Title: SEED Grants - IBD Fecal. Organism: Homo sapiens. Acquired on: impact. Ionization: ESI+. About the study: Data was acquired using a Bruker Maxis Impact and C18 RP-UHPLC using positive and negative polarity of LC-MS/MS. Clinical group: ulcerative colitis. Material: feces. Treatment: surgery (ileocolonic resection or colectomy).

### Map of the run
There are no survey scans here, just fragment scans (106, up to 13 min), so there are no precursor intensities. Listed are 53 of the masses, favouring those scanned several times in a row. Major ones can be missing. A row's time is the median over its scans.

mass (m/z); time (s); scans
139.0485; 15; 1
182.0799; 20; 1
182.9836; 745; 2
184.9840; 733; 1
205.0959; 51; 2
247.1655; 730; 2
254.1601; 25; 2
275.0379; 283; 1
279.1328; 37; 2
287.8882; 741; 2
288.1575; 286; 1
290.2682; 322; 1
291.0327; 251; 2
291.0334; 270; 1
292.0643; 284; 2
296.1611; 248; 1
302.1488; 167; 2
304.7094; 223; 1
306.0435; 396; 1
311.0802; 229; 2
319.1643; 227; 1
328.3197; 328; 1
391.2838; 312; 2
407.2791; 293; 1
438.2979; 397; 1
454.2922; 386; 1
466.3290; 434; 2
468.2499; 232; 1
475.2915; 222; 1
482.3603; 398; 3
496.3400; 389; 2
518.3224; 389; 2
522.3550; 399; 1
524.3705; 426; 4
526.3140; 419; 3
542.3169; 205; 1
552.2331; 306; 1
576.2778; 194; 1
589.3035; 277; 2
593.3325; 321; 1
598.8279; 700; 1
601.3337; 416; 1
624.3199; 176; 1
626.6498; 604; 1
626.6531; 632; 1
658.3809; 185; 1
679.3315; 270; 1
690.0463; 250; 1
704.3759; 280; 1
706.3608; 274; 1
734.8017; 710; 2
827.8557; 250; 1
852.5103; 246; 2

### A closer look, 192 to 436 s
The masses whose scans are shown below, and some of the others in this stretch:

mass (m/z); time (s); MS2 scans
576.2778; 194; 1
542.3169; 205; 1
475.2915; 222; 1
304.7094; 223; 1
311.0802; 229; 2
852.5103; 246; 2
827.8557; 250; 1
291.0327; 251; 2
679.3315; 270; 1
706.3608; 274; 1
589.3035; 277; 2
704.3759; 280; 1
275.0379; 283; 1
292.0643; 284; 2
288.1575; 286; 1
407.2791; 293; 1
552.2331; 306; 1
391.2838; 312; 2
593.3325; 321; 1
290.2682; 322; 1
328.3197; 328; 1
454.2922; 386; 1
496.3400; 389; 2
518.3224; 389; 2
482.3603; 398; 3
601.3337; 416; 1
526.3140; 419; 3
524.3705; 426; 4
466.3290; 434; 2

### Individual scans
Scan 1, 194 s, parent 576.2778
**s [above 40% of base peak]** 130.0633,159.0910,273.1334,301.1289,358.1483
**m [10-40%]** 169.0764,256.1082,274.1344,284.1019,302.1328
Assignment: Small ions: 130.0633 C9H8N+. Commonly read as 130.0633 (indole methylene), though other structures fit. Formula: undetermined. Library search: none.

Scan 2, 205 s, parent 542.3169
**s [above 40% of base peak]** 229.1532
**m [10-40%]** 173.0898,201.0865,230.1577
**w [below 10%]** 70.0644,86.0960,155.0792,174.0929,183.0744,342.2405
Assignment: Ion C25H44N5O8+, likely [M+H]+ of C25H43N5O8; structure open. Confidence 0.79.
Peaks: m/z 70.0644 C4H8N+; m/z 155.0792 C7H11N2O2+; m/z 173.0898 C7H13N2O3+; m/z 183.0744 C8H11N2O3+; m/z 229.1532 C11H21N2O3+; m/z 342.2405 C22H32NO2+

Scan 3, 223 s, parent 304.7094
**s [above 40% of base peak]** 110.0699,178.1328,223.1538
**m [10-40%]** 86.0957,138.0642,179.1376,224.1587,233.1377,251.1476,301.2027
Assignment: Small ions: 86.0957 C5H12N+. Commonly read as 86.0957 (leucine or isoleucine immonium), though other structures fit. Formula: undetermined. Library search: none.

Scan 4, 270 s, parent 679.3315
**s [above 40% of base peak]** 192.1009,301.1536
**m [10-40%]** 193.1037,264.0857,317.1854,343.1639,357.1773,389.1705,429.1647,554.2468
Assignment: Best ion formula, uncertain: C34H48N4NaO9+. This ion alone may not settle the call. Confidence 0.72.
Peaks: m/z 192.1009 C11H14NO2+; m/z 301.1536 C20H22NaO+; m/z 343.1639 C22H24NaO2+; m/z 429.1647 C25H26NaO5+

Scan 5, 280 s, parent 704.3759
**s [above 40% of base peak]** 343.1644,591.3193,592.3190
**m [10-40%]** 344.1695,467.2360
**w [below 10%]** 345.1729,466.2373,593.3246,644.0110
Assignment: Tentative formulas, best first: C34H59NO12P+, score 0.15. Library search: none.

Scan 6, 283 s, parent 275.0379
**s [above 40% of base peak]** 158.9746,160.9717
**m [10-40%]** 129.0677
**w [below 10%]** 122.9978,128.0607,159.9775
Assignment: Best ion formula, uncertain: C16H13Cl2+. Confidence 0.65.
Peaks: m/z 122.9978 C7H4Cl+; m/z 129.0677 C10H9+; m/z 158.9746 C7H5Cl2+

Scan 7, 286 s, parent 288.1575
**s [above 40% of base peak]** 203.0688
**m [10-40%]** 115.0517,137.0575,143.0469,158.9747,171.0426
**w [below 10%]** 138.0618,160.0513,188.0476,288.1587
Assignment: Best ion formula, uncertain: C17H22NO3+. A better scan would help confirm this. Confidence 0.71.
Peaks: m/z 137.0575 C8H9O2+; m/z 143.0469 C10H7O+; m/z 171.0426 C11H7O2+; m/z 203.0688 C12H11O3+ loss of C5H11N; m/z 288.1587 C17H22NO3+ (precursor)

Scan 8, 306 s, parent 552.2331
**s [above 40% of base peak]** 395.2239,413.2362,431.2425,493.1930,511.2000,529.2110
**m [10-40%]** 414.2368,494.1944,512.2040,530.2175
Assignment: Tentative formulas, best first: C25H40NNaO9P+, score 0.23. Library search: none.

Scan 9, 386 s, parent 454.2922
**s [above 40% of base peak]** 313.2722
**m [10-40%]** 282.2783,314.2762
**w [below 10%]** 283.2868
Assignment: The ion is C21H45NO7P+. A better scan would help confirm this. Confidence 0.98.
Peaks: m/z 313.2722 C19H37O3+

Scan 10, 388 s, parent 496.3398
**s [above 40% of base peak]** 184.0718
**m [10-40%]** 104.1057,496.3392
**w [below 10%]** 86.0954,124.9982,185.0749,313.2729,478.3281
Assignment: Fragments are those of a lysophosphatidylcholine. Mass fits LPC 16:0, C24H50NO7P, as [M+H]+.
Peaks: m/z 86.0954 C5H12N+; m/z 104.1057 C5H14NO+; m/z 124.9982 C2H6O4P+; m/z 184.0718 C5H15NO4P+; m/z 496.3392 C24H51NO7P+ (precursor)

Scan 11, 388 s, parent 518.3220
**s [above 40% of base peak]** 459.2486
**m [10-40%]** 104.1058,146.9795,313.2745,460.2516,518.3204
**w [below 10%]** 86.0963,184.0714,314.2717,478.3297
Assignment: Comes out with scan 10, and together they fit one molecule, C24H50NO7P, as [M+H]+ there and [M+Na]+ here. That would make the ion C24H50NNaO7P+.
Peaks: m/z 86.0963 C5H12N+; m/z 104.1058 C5H14NO+; m/z 146.9795 C2H5NaO4P+; m/z 313.2745 C22H35N+•; m/z 518.3204 C24H50NNaO7P+ (precursor)

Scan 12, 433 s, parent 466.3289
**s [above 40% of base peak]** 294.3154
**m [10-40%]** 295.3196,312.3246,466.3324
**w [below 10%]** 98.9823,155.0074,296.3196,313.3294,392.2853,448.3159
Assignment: The ion is C23H49NO6P+.

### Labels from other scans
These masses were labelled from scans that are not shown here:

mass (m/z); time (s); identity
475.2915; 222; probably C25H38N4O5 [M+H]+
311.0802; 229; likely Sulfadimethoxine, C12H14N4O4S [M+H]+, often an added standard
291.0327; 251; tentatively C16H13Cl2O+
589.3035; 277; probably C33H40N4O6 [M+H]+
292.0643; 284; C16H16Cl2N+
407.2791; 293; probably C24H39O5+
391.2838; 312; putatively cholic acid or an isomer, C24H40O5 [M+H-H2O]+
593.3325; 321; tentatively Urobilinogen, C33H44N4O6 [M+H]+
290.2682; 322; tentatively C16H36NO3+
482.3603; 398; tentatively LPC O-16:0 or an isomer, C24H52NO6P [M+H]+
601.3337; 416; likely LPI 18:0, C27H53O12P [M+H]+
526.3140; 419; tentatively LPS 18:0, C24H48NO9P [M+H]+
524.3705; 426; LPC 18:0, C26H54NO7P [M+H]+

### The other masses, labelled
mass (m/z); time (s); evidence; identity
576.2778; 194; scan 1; not assigned
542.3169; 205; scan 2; probably C25H43N5O8 [M+H]+
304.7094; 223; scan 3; not assigned
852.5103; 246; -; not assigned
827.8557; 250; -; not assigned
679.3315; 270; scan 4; tentatively C34H48N4NaO9+
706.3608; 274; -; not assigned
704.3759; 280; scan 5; not assigned
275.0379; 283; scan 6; tentatively C16H13Cl2+
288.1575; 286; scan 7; tentatively C17H22NO3+
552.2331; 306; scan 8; not assigned
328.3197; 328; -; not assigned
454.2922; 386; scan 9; probably C21H45NO7P+
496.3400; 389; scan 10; LPC 16:0, C24H50NO7P [M+H]+
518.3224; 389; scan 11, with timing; probably [M+Na]+ of the molecule that gives 496.3400 (LPC 16:0)
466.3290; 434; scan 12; probably C23H49NO6P+

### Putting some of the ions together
- At 389 s, 2 masses probably come from one molecule, LPC 16:0 (C24H50NO7P): 496.3400 [M+H]+ and 518.3224 [M+Na]+.